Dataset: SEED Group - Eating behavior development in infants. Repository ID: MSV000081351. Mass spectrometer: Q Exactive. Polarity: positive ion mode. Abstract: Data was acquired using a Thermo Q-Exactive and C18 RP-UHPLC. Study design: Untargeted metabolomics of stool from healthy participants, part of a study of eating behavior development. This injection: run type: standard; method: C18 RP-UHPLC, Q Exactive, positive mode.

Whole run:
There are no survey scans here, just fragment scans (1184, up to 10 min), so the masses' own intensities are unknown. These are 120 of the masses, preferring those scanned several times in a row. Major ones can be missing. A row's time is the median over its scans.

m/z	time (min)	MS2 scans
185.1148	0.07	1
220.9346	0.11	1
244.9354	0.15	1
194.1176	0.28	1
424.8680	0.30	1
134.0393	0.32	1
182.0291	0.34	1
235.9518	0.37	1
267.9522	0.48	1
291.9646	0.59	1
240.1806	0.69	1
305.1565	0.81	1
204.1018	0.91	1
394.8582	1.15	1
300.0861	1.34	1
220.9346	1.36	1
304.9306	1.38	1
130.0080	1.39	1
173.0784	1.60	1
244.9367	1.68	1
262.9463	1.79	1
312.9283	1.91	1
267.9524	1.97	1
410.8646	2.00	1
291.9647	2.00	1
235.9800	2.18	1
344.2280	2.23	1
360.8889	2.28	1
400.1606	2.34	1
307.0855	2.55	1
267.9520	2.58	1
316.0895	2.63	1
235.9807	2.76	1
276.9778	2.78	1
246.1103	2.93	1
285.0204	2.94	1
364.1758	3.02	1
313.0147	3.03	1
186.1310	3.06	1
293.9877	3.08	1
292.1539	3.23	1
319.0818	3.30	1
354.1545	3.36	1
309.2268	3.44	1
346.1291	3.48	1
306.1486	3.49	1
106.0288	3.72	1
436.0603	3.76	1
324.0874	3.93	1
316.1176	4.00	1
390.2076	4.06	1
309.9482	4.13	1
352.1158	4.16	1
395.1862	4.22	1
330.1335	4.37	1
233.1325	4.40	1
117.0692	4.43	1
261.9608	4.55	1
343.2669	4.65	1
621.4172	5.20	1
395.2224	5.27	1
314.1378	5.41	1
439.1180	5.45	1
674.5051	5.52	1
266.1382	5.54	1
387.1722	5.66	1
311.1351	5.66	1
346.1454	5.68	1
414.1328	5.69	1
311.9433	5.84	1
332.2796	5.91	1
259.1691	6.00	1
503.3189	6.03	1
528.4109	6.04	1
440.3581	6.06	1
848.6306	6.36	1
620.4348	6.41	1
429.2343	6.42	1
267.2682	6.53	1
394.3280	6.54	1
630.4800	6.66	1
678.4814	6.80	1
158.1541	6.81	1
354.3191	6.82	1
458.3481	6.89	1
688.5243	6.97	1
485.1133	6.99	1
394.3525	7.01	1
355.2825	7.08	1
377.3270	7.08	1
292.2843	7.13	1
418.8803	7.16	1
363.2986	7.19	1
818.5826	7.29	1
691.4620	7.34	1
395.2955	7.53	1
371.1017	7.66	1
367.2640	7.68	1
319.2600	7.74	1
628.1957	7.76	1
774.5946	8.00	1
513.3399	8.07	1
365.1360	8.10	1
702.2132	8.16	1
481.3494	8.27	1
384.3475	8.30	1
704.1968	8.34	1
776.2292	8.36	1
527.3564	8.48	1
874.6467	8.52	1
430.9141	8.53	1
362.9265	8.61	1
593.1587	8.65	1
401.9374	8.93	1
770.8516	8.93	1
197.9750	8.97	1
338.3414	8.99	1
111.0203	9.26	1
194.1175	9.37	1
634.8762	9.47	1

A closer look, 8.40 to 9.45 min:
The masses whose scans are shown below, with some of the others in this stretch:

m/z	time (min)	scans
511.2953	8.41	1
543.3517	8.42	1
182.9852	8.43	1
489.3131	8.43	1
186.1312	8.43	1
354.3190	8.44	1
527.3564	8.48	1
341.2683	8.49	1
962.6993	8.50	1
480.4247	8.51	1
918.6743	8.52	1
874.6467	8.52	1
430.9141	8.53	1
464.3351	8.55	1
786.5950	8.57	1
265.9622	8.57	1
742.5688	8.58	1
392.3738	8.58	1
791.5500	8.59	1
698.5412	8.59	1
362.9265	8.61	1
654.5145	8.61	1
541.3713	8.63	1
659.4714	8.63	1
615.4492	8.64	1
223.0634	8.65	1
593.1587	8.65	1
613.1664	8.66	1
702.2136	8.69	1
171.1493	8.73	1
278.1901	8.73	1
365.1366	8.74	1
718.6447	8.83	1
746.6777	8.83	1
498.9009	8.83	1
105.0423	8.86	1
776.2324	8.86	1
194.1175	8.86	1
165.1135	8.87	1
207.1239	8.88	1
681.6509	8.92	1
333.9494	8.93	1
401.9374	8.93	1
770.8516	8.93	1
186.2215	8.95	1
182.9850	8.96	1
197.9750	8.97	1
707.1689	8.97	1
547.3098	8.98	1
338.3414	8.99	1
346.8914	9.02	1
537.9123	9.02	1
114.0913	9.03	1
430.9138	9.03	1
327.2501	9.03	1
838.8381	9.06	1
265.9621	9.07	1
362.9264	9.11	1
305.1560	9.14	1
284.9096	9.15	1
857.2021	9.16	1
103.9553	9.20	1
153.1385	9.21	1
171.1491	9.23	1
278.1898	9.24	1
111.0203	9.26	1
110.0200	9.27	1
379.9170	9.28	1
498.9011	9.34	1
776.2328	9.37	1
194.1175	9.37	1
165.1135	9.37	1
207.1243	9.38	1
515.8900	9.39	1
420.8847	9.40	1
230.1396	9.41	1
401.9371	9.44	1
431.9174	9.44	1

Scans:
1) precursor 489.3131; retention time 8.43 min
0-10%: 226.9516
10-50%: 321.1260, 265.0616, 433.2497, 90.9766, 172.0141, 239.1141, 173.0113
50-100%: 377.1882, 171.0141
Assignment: Tentative composition C29H46O4P+. Confidence 0.61.
Annotated peaks: 265.0616: C13H14O4P+; 321.1260: C17H22O4P+ (C12H24 lost); 377.1882: C21H30O4P+ (C8H16 lost); 433.2497: C25H38O4P+ (C4H8 lost)

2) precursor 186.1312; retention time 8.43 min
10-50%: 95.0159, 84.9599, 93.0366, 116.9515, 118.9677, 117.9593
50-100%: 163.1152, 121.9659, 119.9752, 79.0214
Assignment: No confident formula. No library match.

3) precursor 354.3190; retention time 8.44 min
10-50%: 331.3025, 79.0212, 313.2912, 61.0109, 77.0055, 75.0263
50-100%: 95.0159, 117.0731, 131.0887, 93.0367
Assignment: No confident formula. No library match.

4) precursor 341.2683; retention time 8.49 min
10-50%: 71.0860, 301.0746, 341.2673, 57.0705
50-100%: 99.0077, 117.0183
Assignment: [M+H]+ of C20H36O4, probably Bis(2-ethylhexyl), CCCCC(CC)COC(=O)C=CC(=O)OCC(CC)CCCC. Confidence 0.79. Likely class: Fatty Acyls.
Candidates for C20H36O4 [M+H]+, with the chance of each: Bis(2-ethylhexyl), CCCCC(CC)COC(=O)C=CC(=O)OCC(CC)CCCC (0.79); something else (0.21)
Annotated peaks: 57.0705: C4H9+ (piece *CCCC); 71.0860: C5H11+; 99.0077: C4H3O3+; 117.0183: C4H5O4+; 341.2673: C20H37O4+ (precursor)

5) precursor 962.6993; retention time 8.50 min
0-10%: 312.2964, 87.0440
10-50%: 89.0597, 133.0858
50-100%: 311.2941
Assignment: Likely formula C48H96O17 ([M+NH4]+, ion C48H100NO17+). Confidence 0.93.
Candidates for C48H96O17 [M+NH4]+, with the chance of each: CCCCCCCCCCCCCCCCCC(=O)OCCOCCOCCOCCOCCOCCOCCOCCOCCOCCOCCOCCOCCOCCOCCO (in silico) (0.20); something else (0.80)
Annotated peaks: 87.0440: C4H7O2+; 89.0597: C4H9O2+; 133.0858: C6H13O3+; 311.2941: C20H39O2+

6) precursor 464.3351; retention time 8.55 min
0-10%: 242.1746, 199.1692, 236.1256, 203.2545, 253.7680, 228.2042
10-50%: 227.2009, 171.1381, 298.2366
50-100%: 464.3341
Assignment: Candidate ion formulas, none certain: C27H46NO5+ 0.43. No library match.

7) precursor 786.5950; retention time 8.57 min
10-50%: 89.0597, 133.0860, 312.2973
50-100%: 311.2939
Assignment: Tentatively CCCCCCCCCCCCCCCCCC(=O)OCCOCCOCCOCCOCCOCCOCCOCCOCCOCCOCCO or a related isomer (C40H80O13, [M+NH4]+). Confidence 0.52. Likely class: Fatty Acyls.
Candidates for C40H80O13 [M+NH4]+, with the chance of each: CCCCCCCCCCCCCCCCCC(=O)OCCOCCOCCOCCOCCOCCOCCOCCOCCOCCOCCO (0.40); something else (0.60)
Annotated peaks: 89.0597: C4H9O2+; 133.0860: C6H13O3+; 311.2939: C20H39O2+

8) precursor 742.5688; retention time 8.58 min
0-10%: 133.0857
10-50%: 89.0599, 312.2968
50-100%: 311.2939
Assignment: Likely formula C38H76O12 ([M+NH4]+, ion C38H80NO12+). Confidence 0.98. Likely class: Fatty Acyls.
Annotated peaks: 89.0599: C4H9O2+; 133.0857: C6H13O3+; 311.2939: C20H39O2+

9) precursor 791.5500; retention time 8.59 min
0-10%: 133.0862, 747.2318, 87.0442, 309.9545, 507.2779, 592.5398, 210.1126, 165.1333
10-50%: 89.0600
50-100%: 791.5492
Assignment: Comes out with scan 7, and the two masses fit one molecule, C40H80O13, as [M+NH4]+ there and [M+Na]+ here. Tentatively CCCCCCCCCCCCCCCCCC(=O)OCCOCCOCCOCCOCCOCCOCCOCCOCCOCCOCCO or a related isomer (C40H80O13, [M+Na]+). Another ion of the same compound would help confirm this. Confidence 0.62.
Annotated peaks: 87.0442: C4H7O2+; 89.0600: C4H9O2+; 133.0862: C6H13O3+; 507.2779: C22H44NaO11+; 791.5492: C40H80NaO13+ (precursor)

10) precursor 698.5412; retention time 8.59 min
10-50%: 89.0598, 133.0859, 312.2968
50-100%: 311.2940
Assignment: Likely formula C36H72O11 ([M+NH4]+, ion C36H76NO11+). Confidence 0.99. Likely class: Fatty Acyls.
Annotated peaks: 89.0598: C4H9O2+; 133.0859: C6H13O3+; 311.2940: C20H39O2+

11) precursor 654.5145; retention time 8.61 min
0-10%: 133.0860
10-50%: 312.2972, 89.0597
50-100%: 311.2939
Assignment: Tentatively CCCCCCCCCCCCCCCCCC(=O)OCCOCCOCCOCCOCCOCCOCCOCCO or a related isomer (C34H68O10, [M+NH4]+). Confidence 0.52. Likely class: Fatty Acyls.
Candidates for C34H68O10 [M+NH4]+, with the chance of each: CCCCCCCCCCCCCCCCCC(=O)OCCOCCOCCOCCOCCOCCOCCOCCO (0.43); something else (0.57)
Annotated peaks: 311.2939: C20H39O2+

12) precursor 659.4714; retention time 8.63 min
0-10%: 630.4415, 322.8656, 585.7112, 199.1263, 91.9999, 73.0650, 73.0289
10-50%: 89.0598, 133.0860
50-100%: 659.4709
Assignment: Comes out with scan 11, and the two masses fit one molecule, C34H68O10, as [M+NH4]+ there and [M+Na]+ here. Tentatively CCCCCCCCCCCCCCCCCC(=O)OCCOCCOCCOCCOCCOCCOCCOCCO or a related isomer (C34H68O10, [M+Na]+). Confidence 0.69. Likely class: Fatty Acyls. Another ion of the same compound would help confirm this.
Annotated peaks: 73.0289: C3H5O2+; 73.0650: C4H9O+; 659.4709: C34H68NaO10+ (precursor)

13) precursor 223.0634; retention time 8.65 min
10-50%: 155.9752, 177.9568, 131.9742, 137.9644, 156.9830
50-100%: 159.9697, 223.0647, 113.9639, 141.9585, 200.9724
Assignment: Likely inorganic or metal-containing ion. Confidence 0.80.

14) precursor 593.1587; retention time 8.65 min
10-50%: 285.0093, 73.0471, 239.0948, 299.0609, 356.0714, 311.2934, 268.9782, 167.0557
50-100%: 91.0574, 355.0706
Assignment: Likely siloxane background ion. Confidence 0.95.

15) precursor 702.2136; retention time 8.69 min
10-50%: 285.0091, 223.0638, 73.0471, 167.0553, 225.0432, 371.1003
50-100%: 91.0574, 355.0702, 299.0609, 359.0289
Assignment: Likely siloxane background ion. Confidence 0.95.

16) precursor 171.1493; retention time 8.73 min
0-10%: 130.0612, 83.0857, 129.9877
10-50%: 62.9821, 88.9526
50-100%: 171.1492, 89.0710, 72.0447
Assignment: Likely formula C9H18N2O ([M+H]+, ion C9H19N2O+). Confidence 0.94.
Candidates for C9H18N2O [M+H]+, with the chance of each: 3-Cyclohexyl-1,1-dimethylurea, CN(C)C(=O)NC1CCCCC1 (0.17); something else (0.83)
Annotated peaks: 72.0447: C3H6NO+ (C6H13N lost); 83.0857: C6H11+ (C3H8N2O lost); 89.0710: C3H9N2O+ (C6H10 lost); 171.1492: C9H19N2O+ (precursor)

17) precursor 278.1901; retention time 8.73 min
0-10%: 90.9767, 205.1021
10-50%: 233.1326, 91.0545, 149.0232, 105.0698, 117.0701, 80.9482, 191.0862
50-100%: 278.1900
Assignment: The ion is C20H24N+. Confidence 1.00. Likely class: Dibenzocycloheptenes.
Annotated peaks: 91.0545: C7H7+ (C13H17N lost); 105.0698: C8H9+ (C12H15N lost); 117.0701: C9H9+ (C11H15N lost); 191.0862: C15H11+ (C5H13N lost); 205.1021: C16H13+ (C4H11N lost); 233.1326: C18H17+ (C2H7N lost); 278.1900: C20H24N+ (precursor)

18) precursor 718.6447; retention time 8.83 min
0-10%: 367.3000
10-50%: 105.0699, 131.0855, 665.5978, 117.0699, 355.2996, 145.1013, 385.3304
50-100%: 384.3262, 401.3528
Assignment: Low-mass fragments fit 145.1013 C11H13+, 131.0855 C10H11+, 117.0699 C9H9+, 105.0699 C8H9+. No confident formula. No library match.

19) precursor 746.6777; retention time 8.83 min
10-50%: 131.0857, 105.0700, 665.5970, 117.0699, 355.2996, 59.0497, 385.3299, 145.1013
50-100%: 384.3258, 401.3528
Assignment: Low-mass fragments fit 145.1013 C11H13+, 131.0857 C10H11+, 117.0699 C9H9+, 105.0700 C8H9+, 59.0497 C3H7O+. No confident formula. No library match.

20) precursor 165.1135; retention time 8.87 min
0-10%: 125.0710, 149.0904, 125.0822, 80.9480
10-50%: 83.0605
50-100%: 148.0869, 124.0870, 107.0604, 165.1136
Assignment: The ion is C8H13N4+. Confidence 1.00.
Annotated peaks: 83.0605: C4H7N2+ (C4H6N2 lost); 107.0604: C6H7N2+ (C2H6N2 lost); 124.0870: C6H10N3+ (C2H3N lost); 125.0822: C5H9N4+ (C3H4 lost); 148.0869: C8H10N3+ (NH3 lost); 165.1136: C8H13N4+ (precursor)

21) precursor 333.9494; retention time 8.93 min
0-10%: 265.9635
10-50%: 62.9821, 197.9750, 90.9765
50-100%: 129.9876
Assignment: Likely inorganic or metal-containing ion. Confidence 0.80.

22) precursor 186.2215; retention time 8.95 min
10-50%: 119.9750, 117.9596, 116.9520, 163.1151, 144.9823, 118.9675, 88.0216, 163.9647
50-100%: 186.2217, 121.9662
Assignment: Tentative composition C12H28N+. The call may need more than this one scan. Much of the strong signal is not assigned to this ion.

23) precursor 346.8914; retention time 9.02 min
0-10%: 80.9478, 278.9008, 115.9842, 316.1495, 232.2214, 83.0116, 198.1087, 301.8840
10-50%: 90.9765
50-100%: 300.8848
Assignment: Likely inorganic or metal-containing ion. Confidence 0.80.

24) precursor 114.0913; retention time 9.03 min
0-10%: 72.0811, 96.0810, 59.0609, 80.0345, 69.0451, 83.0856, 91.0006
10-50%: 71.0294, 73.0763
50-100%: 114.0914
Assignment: Tentative composition C6H12NO+.

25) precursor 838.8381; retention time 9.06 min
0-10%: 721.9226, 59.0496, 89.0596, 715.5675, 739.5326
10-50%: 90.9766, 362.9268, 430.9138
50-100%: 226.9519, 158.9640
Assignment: Low-mass fragments fit 89.0596 C4H9O2+, 59.0496 C3H7O+. No confident formula. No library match.

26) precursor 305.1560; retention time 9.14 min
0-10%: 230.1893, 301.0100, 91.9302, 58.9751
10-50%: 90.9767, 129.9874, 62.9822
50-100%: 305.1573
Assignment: Tentative composition C12H26NaO7+. Another ion of the same compound would help confirm this.

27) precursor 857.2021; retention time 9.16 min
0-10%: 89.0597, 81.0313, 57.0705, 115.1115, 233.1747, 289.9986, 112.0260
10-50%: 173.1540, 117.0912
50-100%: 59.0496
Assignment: Low-mass fragments fit 89.0597 C4H9O2+, 59.0496 C3H7O+, 57.0705 C4H9+. No confident formula. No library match.

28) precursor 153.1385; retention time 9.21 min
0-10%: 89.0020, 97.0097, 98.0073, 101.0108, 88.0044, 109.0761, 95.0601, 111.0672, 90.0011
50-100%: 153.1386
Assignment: The ion is C9H17N2+. Another ion of the same compound would help confirm this.

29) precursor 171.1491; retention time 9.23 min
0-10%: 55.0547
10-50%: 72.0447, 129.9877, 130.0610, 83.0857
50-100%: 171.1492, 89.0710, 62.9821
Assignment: Likely formula C9H18N2O ([M+H]+, ion C9H19N2O+). Confidence 0.96.
Candidates for C9H18N2O [M+H]+, with the chance of each: 3-Cyclohexyl-1,1-dimethylurea, CN(C)C(=O)NC1CCCCC1 (0.17); something else (0.83)
Annotated peaks: 55.0547: C4H7+ (C5H12N2O lost); 72.0447: C3H6NO+ (C6H13N lost); 83.0857: C6H11+ (C3H8N2O lost); 89.0710: C3H9N2O+ (C6H10 lost); 171.1492: C9H19N2O+ (precursor)

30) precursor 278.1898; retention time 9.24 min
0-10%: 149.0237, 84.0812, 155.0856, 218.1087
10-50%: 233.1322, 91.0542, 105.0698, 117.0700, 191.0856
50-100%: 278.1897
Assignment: C20H23N, seen as [M+H]+. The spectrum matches Amitriptyline, CN(C)CCC=C1c2ccccc2CCc2ccccc21 (MSI level 2). Compound class: Dibenzocycloheptenes.
Annotated peaks: 84.0812: C5H10N+ (C15H14 lost); 91.0542: C7H7+ benzyl/tropylium; 105.0698: C8H9+ (C12H15N lost); 117.0700: C9H9+ (C11H15N lost); 155.0856: C12H11+ (C8H13N lost); 191.0856: C15H11+ (C5H13N lost); 233.1322: C18H17+ (C2H7N lost); 278.1897: C20H24N+ (precursor)

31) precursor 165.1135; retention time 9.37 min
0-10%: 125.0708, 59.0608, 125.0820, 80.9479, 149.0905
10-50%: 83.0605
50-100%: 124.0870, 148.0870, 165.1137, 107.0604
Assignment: The ion is C8H13N4+. Confidence 1.00.
Annotated peaks: 59.0608: C2H7N2+ (C6H6N2 lost); 83.0605: C4H7N2+ (C4H6N2 lost); 107.0604: C6H7N2+ (C2H6N2 lost); 124.0870: C6H10N3+ (C2H3N lost); 125.0820: C5H9N4+ (C3H4 lost); 148.0870: C8H10N3+ (NH3 lost); 165.1137: C8H13N4+ (precursor)

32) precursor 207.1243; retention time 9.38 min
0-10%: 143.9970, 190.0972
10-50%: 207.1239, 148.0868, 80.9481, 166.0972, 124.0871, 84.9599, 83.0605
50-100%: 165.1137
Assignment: The ion is C10H15N4O+. Confidence 1.00.
Annotated peaks: 83.0605: C4H7N2+ (C6H8N2O lost); 124.0871: C6H10N3+ (C4H5NO lost); 148.0868: C8H10N3+ (C2H5NO lost); 165.1137: C8H13N4+ (C2H2O lost); 166.0972: C8H12N3O+ (C2H3N lost); 190.0972: C10H12N3O+ (NH3 lost); 207.1239: C10H15N4O+ (precursor)

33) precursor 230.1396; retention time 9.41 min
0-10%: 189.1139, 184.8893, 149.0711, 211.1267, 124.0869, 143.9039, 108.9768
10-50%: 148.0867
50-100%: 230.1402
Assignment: The ion is C12H16N5+. Confidence 0.94.
Annotated peaks: 124.0869: C6H10N3+ (C6H6N2 lost); 148.0867: C8H10N3+ (C4H6N2 lost); 189.1139: C10H13N4+ (C2H3N lost); 230.1402: C12H16N5+ (precursor)

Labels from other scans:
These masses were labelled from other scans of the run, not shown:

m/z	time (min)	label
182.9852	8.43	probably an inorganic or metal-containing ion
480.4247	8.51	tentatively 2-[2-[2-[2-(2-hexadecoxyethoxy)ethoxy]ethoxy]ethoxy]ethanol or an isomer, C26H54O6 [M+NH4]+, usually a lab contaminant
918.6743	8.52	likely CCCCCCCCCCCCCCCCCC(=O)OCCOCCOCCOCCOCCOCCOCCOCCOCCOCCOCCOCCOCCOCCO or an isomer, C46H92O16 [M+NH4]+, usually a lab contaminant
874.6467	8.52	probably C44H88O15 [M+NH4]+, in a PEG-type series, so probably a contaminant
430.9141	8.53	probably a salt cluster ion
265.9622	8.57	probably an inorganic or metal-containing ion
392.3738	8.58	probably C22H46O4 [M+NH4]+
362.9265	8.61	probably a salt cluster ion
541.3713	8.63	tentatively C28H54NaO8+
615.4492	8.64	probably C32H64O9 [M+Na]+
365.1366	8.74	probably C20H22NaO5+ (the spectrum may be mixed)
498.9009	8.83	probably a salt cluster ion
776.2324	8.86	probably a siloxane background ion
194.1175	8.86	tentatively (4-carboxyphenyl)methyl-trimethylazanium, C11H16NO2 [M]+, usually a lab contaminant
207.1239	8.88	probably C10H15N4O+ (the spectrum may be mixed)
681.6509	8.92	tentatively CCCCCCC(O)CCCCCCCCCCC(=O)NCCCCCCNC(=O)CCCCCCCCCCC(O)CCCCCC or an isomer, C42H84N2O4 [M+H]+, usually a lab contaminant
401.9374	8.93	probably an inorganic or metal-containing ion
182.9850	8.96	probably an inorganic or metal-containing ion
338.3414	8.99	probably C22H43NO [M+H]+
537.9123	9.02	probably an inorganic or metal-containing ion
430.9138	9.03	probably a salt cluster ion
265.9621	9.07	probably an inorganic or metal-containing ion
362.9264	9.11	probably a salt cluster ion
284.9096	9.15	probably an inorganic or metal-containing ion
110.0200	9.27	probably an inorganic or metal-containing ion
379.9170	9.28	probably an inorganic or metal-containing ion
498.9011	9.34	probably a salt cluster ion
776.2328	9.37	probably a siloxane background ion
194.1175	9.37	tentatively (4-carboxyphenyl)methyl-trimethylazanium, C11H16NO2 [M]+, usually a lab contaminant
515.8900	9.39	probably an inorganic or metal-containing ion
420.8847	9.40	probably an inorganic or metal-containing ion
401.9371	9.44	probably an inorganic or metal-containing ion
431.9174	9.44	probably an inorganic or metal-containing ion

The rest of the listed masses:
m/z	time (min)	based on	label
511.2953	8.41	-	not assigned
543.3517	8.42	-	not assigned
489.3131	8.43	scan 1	tentatively C29H46O4P+
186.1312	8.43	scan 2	not assigned
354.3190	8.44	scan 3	not assigned
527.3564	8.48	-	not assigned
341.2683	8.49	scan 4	likely Bis(2-ethylhexyl), C20H36O4 [M+H]+, usually a lab contaminant
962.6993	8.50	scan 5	probably C48H96O17 [M+NH4]+, in a PEG-type series, so probably a contaminant
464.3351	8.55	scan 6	not assigned
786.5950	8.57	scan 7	tentatively CCCCCCCCCCCCCCCCCC(=O)OCCOCCOCCOCCOCCOCCOCCOCCOCCOCCOCCO or an isomer, C40H80O13 [M+NH4]+, usually a lab contaminant
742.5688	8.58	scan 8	probably C38H76O12 [M+NH4]+, in a PEG-type series, so probably a contaminant
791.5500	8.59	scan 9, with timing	probably [M+Na]+ of the molecule that gives 786.5950 (C40H80O13), usually a lab contaminant
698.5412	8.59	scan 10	probably C36H72O11 [M+NH4]+, in a PEG-type series, so probably a contaminant
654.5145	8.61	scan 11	tentatively CCCCCCCCCCCCCCCCCC(=O)OCCOCCOCCOCCOCCOCCOCCOCCO or an isomer, C34H68O10 [M+NH4]+, usually a lab contaminant
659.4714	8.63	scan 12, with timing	probably [M+Na]+ of the molecule that gives 654.5145 (C34H68O10), usually a lab contaminant
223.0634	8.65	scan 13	probably an inorganic or metal-containing ion
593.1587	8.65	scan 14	probably a siloxane background ion
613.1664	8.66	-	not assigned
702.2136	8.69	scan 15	probably a siloxane background ion
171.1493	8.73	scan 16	probably C9H18N2O [M+H]+
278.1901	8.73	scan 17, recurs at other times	C20H24N+ (perhaps background, or a peak's tail)
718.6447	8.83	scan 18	not assigned
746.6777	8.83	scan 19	not assigned
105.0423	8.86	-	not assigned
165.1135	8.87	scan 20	C8H13N4+
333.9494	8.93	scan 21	probably an inorganic or metal-containing ion
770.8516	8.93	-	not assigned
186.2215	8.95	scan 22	tentatively C12H28N+ (the spectrum may be mixed)
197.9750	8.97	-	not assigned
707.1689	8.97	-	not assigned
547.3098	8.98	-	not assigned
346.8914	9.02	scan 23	probably an inorganic or metal-containing ion
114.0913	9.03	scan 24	tentatively C6H12NO+
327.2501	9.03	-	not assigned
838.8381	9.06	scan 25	not assigned
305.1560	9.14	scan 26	tentatively C12H26NaO7+
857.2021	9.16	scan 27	not assigned
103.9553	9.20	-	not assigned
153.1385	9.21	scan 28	probably C9H17N2+
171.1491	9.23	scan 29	probably C9H18N2O [M+H]+
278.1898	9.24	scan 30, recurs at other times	putatively Amitriptyline, C20H23N [M+H]+ (perhaps background, or a peak's tail)
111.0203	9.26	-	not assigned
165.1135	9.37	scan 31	C8H13N4+
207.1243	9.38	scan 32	C10H15N4O+
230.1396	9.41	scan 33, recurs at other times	C12H16N5+ (perhaps background, or a peak's tail)

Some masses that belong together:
- At 8.57 min, 2 masses probably come from one molecule, tentatively CCCCCCCCCCCCCCCCCC(=O)OCCOCCOCCOCCOCCOCCOCCOCCOCCOCCOCCO or an isomer (C40H80O13), usually a lab contaminant: 786.5950 [M+NH4]+ and 791.5500 [M+Na]+.
- At 8.61 min, 2 masses probably come from one molecule, tentatively CCCCCCCCCCCCCCCCCC(=O)OCCOCCOCCOCCOCCOCCOCCOCCO or an isomer (C34H68O10), usually a lab contaminant: 654.5145 [M+NH4]+ and 659.4714 [M+Na]+.